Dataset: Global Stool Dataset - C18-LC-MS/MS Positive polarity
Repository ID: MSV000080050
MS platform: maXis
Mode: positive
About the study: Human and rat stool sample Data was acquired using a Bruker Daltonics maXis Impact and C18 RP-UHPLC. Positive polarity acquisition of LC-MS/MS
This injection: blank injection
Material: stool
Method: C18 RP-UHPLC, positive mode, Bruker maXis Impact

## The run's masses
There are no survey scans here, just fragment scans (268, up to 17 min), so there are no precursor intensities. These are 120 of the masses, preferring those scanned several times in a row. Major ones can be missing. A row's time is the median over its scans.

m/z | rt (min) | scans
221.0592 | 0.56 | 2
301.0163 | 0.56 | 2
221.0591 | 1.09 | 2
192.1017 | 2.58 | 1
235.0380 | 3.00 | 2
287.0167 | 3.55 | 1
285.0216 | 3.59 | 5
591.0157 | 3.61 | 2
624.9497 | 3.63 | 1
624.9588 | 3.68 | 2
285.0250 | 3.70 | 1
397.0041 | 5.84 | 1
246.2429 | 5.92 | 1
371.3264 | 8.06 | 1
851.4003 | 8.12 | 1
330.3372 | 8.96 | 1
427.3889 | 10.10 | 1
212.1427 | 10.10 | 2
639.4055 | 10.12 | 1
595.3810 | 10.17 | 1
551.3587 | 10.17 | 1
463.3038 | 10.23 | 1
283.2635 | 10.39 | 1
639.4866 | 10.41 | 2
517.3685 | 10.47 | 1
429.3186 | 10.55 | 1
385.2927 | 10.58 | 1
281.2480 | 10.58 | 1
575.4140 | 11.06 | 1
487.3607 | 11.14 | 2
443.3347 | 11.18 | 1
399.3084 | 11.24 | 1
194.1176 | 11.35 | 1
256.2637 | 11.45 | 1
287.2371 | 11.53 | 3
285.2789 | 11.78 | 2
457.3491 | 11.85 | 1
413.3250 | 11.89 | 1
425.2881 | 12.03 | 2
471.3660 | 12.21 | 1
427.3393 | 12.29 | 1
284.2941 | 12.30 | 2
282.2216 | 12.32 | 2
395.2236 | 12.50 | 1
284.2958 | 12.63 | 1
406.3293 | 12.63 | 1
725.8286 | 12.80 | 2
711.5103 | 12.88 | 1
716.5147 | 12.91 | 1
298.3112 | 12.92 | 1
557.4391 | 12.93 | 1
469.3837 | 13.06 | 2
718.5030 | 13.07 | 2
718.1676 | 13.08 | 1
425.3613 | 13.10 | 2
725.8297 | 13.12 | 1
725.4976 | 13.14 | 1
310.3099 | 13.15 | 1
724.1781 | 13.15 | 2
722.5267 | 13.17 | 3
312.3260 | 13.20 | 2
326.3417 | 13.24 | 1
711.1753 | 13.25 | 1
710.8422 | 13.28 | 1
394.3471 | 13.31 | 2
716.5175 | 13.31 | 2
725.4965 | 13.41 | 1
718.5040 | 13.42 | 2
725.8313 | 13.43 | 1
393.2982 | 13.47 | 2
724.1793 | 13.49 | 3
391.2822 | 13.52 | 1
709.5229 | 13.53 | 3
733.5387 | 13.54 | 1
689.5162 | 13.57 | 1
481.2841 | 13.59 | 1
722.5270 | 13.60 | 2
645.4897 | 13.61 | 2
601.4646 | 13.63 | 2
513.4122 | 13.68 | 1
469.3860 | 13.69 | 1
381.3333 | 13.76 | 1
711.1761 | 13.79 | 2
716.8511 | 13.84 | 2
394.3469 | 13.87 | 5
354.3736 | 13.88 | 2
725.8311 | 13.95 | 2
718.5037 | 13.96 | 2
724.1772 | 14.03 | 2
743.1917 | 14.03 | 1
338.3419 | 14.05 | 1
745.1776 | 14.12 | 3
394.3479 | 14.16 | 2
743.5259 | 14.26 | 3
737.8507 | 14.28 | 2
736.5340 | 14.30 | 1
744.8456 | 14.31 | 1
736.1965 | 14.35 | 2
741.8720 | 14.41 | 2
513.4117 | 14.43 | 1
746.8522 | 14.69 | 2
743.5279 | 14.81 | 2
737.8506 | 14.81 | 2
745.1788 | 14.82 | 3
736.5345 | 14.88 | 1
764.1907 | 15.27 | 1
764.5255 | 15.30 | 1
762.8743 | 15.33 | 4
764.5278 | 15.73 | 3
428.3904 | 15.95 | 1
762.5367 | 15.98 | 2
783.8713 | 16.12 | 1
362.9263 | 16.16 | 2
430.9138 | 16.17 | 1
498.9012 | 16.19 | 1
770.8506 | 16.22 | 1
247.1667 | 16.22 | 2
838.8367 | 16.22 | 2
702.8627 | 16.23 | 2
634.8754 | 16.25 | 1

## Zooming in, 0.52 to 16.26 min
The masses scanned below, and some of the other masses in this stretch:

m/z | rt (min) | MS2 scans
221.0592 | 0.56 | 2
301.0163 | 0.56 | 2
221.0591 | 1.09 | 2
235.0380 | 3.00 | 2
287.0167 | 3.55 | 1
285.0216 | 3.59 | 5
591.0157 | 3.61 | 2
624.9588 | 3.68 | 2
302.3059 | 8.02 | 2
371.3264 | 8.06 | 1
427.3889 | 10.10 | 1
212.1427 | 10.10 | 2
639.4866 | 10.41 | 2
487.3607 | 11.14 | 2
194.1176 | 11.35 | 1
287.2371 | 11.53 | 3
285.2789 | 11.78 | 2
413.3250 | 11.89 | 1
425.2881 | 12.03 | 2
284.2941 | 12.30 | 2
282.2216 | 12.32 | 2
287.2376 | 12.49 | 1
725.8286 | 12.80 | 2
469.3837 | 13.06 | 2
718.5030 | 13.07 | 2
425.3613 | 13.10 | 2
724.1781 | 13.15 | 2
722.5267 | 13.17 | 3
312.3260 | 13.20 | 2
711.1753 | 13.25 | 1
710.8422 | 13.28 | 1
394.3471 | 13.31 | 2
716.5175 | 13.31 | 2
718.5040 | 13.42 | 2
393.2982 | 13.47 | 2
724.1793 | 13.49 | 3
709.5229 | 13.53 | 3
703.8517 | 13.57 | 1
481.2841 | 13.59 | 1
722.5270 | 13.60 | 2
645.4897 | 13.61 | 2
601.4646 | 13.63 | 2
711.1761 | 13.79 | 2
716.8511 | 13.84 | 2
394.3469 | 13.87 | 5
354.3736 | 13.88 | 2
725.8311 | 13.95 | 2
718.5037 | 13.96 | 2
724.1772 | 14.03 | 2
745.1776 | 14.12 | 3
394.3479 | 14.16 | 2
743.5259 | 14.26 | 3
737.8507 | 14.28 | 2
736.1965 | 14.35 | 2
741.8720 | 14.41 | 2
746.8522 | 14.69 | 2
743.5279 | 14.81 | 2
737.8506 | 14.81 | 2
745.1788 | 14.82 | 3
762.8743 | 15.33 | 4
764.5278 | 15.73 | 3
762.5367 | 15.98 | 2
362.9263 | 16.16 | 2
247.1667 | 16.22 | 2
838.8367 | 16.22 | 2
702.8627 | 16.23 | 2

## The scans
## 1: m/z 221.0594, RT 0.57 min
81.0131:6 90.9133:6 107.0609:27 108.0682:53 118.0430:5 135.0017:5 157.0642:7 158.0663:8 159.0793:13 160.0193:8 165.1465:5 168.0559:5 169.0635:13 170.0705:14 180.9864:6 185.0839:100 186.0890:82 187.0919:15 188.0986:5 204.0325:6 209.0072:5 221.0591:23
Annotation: Likely formula C10H9ClN4 ([M+H]+, ion C10H10ClN4+). A better scan would help confirm this.
Candidates for C10H9ClN4 [M+H]+, with the chance of each: 4-N-(6-chloropyridazin-3-yl)benzene-1,4-diamine, Nc1ccc(Nc2ccc(Cl)nn2)cc1, p=0.16 | something else, p=0.84
Peaks: 107.0609 C6H7N2+ | 170.0705 C10H8N3+ | 204.0325 C10H7ClN3+ | 221.0591 C10H10ClN4+ precursor

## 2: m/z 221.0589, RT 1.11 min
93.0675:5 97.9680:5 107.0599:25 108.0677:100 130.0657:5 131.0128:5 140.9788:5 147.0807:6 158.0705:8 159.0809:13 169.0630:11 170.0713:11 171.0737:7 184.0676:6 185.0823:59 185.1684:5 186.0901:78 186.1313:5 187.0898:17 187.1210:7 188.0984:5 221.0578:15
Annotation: Likely formula C10H9ClN4 ([M+H]+, ion C10H10ClN4+).
Candidates for C10H9ClN4 [M+H]+, with the chance of each: 4-N-(6-chloropyridazin-3-yl)benzene-1,4-diamine, Nc1ccc(Nc2ccc(Cl)nn2)cc1, p=0.22 | something else, p=0.78
Peaks: 107.0599 C6H7N2+ | 130.0657 C9H8N+ | 158.0705 C9H8N3+ | 170.0713 C10H8N3+ | 185.0823 C10H9N4+ | 221.0578 C10H10ClN4+ precursor

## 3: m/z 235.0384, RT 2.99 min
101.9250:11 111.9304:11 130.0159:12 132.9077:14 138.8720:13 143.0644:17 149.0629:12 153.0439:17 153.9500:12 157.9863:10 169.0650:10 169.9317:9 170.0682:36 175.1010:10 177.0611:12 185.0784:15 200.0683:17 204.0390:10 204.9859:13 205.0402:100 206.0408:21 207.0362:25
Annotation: Tentative composition C10H8ClN4O+. Some main peaks are unassigned, so the spectrum may be mixed.

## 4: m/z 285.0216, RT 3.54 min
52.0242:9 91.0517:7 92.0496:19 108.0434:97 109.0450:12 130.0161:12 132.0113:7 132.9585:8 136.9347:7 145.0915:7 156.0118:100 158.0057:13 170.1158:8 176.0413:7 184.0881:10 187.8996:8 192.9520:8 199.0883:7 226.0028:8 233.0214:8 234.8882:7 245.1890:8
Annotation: [M+H]+ of C10H9ClN4O2S; best candidate, uncertain: Sulfachloropyridazine, Nc1ccc(S(=O)(=O)Nc2ccc(Cl)nn2)cc1.
Candidates for C10H9ClN4O2S [M+H]+, with the chance of each: Sulfachloropyridazine, Nc1ccc(S(=O)(=O)Nc2ccc(Cl)nn2)cc1, p=0.58 | Sulfaclozine, Nc1ccc(S(=O)(=O)Nc2cncc(Cl)n2)cc1, p=0.32 | something else, p=0.10
Peaks: 92.0496 C6H6N+ | 108.0434 C6H6NO+ | 130.0161 C4H5ClN3+ | 132.0113 C4H6NO2S+ | 156.0118 C6H6NO2S+ | 233.0214 C10H6ClN4O+

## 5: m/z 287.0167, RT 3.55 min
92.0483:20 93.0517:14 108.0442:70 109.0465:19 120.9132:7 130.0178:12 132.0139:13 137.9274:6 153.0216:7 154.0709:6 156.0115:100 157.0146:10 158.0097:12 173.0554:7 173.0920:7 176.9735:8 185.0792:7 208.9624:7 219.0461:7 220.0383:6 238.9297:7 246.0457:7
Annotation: [M+H]+ of C10H9ClN4O2S; best candidate, uncertain: Sulfachloropyridazine, Nc1ccc(S(=O)(=O)Nc2ccc(Cl)nn2)cc1. The selected precursor is its M+2 isotope peak.

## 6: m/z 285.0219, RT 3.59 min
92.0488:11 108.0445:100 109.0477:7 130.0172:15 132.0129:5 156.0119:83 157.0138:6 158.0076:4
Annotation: Likely Sulfachloropyridazine, Nc1ccc(S(=O)(=O)Nc2ccc(Cl)nn2)cc1 (C10H9ClN4O2S, [M+H]+).
Candidates for C10H9ClN4O2S [M+H]+, with the chance of each: Sulfachloropyridazine, Nc1ccc(S(=O)(=O)Nc2ccc(Cl)nn2)cc1, p=0.90 | Sulfaclozine, Nc1ccc(S(=O)(=O)Nc2cncc(Cl)n2)cc1, p=0.04 | something else, p=0.06
Peaks: 92.0488 C6H6N+ | 108.0445 C6H6NO+ | 130.0172 C4H5ClN3+ | 156.0119 C6H6NO2S+

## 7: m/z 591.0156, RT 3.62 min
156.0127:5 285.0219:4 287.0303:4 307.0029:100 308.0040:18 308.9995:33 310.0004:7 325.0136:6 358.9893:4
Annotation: Elutes with scan 6, and together they fit one molecule, C10H9ClN4O2S, as [M+H]+ there and [2M+Na]+ here. That would make the ion C20H18Cl2N8NaO4S2+.

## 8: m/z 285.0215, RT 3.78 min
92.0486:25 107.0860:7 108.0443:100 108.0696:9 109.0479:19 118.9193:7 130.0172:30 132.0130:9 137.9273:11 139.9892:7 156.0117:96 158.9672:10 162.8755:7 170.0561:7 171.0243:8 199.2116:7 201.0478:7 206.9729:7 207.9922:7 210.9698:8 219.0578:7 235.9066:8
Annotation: [M+H]+ of C10H9ClN4O2S; best candidate, uncertain: Sulfachloropyridazine, Nc1ccc(S(=O)(=O)Nc2ccc(Cl)nn2)cc1.
Candidates for C10H9ClN4O2S [M+H]+, with the chance of each: Sulfachloropyridazine, Nc1ccc(S(=O)(=O)Nc2ccc(Cl)nn2)cc1, p=0.58 | Sulfaclozine, Nc1ccc(S(=O)(=O)Nc2cncc(Cl)n2)cc1, p=0.34 | something else, p=0.08
Peaks: 92.0486 C6H6N+ | 108.0443 C6H6NO+ | 130.0172 C4H5ClN3+ | 139.9892 C6H3ClNO+ | 156.0117 C6H6NO2S+ | 158.9672 C6H4ClOS+ | 206.9729 C4H4ClN4O2S+ | 207.9922 C5H7ClN3O2S+

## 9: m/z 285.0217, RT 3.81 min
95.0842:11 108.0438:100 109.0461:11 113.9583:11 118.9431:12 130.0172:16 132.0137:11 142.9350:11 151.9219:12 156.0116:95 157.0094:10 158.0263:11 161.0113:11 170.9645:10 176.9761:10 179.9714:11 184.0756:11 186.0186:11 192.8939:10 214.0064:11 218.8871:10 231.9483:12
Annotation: [M+H]+ of C10H9ClN4O2S; probably Sulfaclozine, Nc1ccc(S(=O)(=O)Nc2cncc(Cl)n2)cc1 or a near isomer.
Candidates for C10H9ClN4O2S [M+H]+, with the chance of each: Sulfaclozine, Nc1ccc(S(=O)(=O)Nc2cncc(Cl)n2)cc1, p=0.35 | Sulfachloropyridazine, Nc1ccc(S(=O)(=O)Nc2ccc(Cl)nn2)cc1, p=0.18 | something else, p=0.47
Peaks: 108.0438 C6H6NO+ | 130.0172 C4H5ClN3+ | 156.0116 C6H6NO2S+ | 158.0263 C6H8NO2S+ | 176.9761 C6H6ClO2S+

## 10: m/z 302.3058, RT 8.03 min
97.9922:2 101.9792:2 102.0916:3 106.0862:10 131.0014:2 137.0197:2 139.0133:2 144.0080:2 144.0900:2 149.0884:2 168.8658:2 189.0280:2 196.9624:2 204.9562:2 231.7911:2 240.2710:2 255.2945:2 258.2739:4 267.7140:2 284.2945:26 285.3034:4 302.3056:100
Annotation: Tentative composition C18H40NO2+.
Peaks: 102.0916 C5H12NO+ | 106.0862 C4H12NO2+ | 284.2945 C18H38NO+ | 302.3056 C18H40NO2+ precursor

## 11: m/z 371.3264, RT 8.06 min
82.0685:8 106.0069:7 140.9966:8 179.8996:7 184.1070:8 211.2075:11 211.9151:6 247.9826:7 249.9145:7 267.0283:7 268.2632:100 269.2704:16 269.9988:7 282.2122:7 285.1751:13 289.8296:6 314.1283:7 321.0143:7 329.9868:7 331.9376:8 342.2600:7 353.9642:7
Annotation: Tentative composition C21H43N2O3+.
Peaks: 268.2632 C17H34NO+

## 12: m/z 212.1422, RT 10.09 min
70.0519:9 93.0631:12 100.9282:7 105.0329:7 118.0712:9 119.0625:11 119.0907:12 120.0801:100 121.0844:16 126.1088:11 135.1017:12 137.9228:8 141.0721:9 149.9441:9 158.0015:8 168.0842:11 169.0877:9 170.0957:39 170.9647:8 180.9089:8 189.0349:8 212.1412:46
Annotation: Likely formula C15H17N ([M+H]+, ion C15H18N+).
Peaks: 120.0801 C8H10N+ | 170.0957 C12H12N+ | 212.1412 C15H18N+ precursor

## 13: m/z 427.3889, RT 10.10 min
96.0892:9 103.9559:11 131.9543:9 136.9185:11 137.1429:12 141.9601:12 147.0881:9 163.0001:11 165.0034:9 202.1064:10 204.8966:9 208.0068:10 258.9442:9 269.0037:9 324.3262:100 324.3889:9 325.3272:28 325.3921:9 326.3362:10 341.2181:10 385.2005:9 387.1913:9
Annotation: Tentative composition C25H51N2O3+.
Candidates for C25H50N2O3 [M+H]+, with the chance of each: carboxymethyl-dimethyl-[3-(octadecanoylamino)propyl]azanium, CCCCCCCCCCCCCCCCCC(=O)NCCC[N+](C)(C)CC(=O)[O-], p=0.38 | something else, p=0.62
Peaks: 324.3262 C21H42NO+

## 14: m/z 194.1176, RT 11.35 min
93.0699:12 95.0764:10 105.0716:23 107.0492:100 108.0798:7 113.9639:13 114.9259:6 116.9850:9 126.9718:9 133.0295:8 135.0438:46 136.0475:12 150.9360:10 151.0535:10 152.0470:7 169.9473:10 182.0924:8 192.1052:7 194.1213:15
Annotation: The ion is C11H16NO2+.
Peaks: 93.0699 C7H9+ | 107.0492 C7H7O+ | 108.0798 C7H10N+ | 135.0438 C8H7O2+

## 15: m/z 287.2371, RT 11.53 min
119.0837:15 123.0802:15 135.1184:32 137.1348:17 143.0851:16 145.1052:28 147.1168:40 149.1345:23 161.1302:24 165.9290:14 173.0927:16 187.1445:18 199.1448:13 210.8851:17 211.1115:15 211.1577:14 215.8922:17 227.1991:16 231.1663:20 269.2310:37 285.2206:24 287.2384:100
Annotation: The ion is C20H31O+. Some main peaks are unassigned, so the spectrum may be mixed.

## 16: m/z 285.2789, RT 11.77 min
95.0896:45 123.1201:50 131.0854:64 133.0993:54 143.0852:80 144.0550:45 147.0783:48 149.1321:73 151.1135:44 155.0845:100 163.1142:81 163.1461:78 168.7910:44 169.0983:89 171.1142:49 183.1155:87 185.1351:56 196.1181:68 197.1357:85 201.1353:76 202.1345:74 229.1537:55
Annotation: Tentative composition C18H37O2+. Some main peaks are unassigned, so the spectrum may be mixed.

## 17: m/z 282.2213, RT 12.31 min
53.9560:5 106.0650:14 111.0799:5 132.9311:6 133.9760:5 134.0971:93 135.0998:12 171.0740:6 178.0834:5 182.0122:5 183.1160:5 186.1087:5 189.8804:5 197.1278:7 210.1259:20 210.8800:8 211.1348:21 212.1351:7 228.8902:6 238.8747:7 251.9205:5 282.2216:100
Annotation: Likely formula C20H27N ([M+H]+, ion C20H28N+).
Candidates for C20H27N [M+H]+, with the chance of each: DBDPA, CC(C)(C)c1ccc(Nc2ccc(C(C)(C)C)cc2)cc1, p=0.43 | N-phenyl-4-(2,4,4-trimethylpentan-2-yl)aniline, CC(C)(C)CC(C)(C)c1ccc(Nc2ccccc2)cc1, p=0.04 | something else, p=0.53
Peaks: 106.0650 C7H8N+ | 134.0971 C9H12N+ | 183.1160 C14H15+ | 210.1259 C15H16N+ | 282.2216 C20H28N+ precursor

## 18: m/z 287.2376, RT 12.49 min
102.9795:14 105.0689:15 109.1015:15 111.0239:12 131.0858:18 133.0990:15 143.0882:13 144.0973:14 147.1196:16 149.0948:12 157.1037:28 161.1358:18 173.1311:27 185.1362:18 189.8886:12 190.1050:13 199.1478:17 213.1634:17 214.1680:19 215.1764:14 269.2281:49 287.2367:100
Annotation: The ion is C20H31O+. Some main peaks are unassigned, so the spectrum may be mixed.

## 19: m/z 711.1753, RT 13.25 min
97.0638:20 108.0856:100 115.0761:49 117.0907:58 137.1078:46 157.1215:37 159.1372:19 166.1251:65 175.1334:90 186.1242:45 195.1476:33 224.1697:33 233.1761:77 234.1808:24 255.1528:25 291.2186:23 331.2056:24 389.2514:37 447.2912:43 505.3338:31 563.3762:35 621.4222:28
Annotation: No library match. No confident formula. Low-mass fragments fit 137.1078 C8H13N2+, 115.0761 C6H11O2+.

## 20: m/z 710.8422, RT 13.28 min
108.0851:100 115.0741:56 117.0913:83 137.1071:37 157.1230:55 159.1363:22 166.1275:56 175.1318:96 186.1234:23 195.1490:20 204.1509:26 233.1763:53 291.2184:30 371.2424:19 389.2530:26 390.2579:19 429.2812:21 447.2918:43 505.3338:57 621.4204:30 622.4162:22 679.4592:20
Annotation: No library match. No confident formula. Low-mass fragments fit 157.1230 C9H17O2+, 137.1071 C8H13N2+.

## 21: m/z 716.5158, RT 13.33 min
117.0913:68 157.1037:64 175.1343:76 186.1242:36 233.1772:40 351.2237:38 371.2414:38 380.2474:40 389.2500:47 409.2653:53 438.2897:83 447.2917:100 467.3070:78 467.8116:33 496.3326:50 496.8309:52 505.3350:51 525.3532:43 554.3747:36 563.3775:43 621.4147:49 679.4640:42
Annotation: Tentative composition C35H74NO13+. This spectrum alone may not be enough to confirm it.

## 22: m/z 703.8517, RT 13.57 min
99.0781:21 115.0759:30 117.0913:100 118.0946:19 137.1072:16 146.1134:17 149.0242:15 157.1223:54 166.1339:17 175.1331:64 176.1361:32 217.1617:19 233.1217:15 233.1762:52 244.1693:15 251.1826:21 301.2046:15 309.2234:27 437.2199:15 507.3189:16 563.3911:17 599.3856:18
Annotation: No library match. No confident formula. Low-mass fragments fit 137.1072 C8H13N2+, 115.0759 C6H11O2+.

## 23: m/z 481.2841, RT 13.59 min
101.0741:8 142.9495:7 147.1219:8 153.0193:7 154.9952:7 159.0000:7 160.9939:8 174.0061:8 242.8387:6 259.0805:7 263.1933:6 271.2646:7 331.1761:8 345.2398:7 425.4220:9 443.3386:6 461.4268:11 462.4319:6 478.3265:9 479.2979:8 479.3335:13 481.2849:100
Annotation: Tentative composition C28H43NaO3P+. Another ion of the same compound would help confirm this.

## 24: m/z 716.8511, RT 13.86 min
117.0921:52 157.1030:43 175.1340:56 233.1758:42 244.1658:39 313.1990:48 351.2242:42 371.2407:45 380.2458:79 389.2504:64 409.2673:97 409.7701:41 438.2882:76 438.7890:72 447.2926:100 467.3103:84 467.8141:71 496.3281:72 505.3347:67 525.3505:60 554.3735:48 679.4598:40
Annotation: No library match. No confident formula. Low-mass fragments fit 117.0921 C6H13O2+.

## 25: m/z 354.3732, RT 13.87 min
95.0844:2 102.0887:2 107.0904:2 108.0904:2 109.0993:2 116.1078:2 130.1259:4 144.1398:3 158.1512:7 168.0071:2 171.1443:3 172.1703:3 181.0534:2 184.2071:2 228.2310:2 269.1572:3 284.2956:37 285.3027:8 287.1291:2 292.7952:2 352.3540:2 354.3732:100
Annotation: Likely formula C23H47NO ([M+H]+, ion C23H48NO+).
Candidates for C23H47NO [M+H]+, with the chance of each: amylamine-C18:0, CCCCCCCCCCCCCCCCCC(=O)NCCCCC, p=0.07 | N-(3-methylbutyl)octadecanamide, CCCCCCCCCCCCCCCCCC(=O)NCCC(C)C, p=0.06 | something else, p=0.87
Peaks: 95.0844 C7H11+ | 116.1078 C6H14NO+ | 172.1703 C10H22NO+ | 184.2071 C12H26N+ | 228.2310 C14H30NO+ | 284.2956 C18H38NO+ | 354.3732 C23H48NO+ precursor

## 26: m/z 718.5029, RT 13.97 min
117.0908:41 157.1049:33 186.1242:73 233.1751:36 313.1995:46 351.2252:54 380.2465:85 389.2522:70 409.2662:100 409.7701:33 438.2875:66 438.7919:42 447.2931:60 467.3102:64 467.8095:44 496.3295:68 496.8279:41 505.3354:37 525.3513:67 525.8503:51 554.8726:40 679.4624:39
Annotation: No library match. Candidate ion formulas, none certain: C38H73NO9P+ 0.13.

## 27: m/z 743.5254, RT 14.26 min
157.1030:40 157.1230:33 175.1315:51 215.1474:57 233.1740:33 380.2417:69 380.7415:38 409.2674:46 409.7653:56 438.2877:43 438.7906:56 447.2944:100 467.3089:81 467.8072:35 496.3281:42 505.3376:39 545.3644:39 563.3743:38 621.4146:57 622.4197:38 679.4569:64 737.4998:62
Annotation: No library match. No confident formula. Low-mass fragments fit 157.1230 C9H17O2+.

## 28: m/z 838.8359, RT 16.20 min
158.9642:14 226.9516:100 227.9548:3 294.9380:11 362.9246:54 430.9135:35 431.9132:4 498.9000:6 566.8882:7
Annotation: Reads as salt cluster ion.

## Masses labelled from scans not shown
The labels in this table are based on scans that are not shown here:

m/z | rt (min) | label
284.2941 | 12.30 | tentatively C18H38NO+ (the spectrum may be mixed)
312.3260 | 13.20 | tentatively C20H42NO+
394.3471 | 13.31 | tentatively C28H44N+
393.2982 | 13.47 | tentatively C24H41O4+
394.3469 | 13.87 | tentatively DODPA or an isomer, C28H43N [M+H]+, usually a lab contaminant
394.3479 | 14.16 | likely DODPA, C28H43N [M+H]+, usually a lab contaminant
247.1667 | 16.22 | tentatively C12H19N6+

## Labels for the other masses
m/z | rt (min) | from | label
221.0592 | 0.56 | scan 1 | probably C10H9ClN4 [M+H]+
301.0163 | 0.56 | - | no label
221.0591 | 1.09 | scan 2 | probably C10H9ClN4 [M+H]+
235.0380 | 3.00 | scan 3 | tentatively C10H8ClN4O+ (the spectrum may be mixed)
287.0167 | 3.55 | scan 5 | perhaps an isotope peak of C10H10ClN4O2S+
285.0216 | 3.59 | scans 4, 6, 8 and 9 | likely Sulfachloropyridazine, C10H9ClN4O2S [M+H]+, often an added standard
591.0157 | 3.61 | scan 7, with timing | probably [2M+Na]+ of the molecule that gives 285.0216 (likely Sulfachloropyridazine), often an added standard
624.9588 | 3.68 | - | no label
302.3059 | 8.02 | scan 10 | tentatively C18H40NO2+
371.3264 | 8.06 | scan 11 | tentatively C21H43N2O3+
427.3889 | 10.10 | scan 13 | tentatively C25H51N2O3+
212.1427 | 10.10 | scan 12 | probably C15H17N [M+H]+
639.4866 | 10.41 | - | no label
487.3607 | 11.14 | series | probably a PEG-type polymer or detergent, in a series 44.026 Da apart in neutral mass
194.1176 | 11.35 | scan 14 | C11H16NO2+
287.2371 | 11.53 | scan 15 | probably C20H31O+ (the spectrum may be mixed)
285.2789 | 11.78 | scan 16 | tentatively C18H37O2+ (the spectrum may be mixed)
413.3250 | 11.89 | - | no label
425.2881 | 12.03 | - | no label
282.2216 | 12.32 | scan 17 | probably C20H27N [M+H]+
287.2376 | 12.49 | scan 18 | probably C20H31O+ (the spectrum may be mixed)
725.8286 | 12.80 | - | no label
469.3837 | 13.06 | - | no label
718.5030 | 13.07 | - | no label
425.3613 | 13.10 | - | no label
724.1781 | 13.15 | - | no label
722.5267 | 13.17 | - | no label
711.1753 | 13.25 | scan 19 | no label
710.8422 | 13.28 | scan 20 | no label
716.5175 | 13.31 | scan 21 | tentatively C35H74NO13+
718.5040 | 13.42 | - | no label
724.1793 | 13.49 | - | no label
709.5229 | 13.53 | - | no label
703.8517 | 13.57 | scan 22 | no label
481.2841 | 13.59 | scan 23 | tentatively C28H43NaO3P+
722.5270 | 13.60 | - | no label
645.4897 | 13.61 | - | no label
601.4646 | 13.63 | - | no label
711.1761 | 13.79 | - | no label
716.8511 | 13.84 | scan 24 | no label
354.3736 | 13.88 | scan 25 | probably C23H47NO [M+H]+
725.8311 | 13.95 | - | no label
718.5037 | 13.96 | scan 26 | no label
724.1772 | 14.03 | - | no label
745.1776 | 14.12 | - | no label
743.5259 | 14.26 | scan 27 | no label
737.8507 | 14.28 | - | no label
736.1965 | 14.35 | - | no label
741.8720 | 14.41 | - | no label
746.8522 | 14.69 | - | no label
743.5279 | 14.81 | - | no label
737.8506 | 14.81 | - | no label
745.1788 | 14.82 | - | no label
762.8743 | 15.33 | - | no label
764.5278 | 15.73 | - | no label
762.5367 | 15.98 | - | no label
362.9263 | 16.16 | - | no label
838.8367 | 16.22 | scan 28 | probably a salt cluster ion
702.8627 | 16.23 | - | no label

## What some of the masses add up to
- At 3.59 min, 2 masses probably come from one molecule, likely Sulfachloropyridazine (C10H9ClN4O2S), often an added standard: 285.0216 [M+H]+ and 591.0157 [2M+Na]+.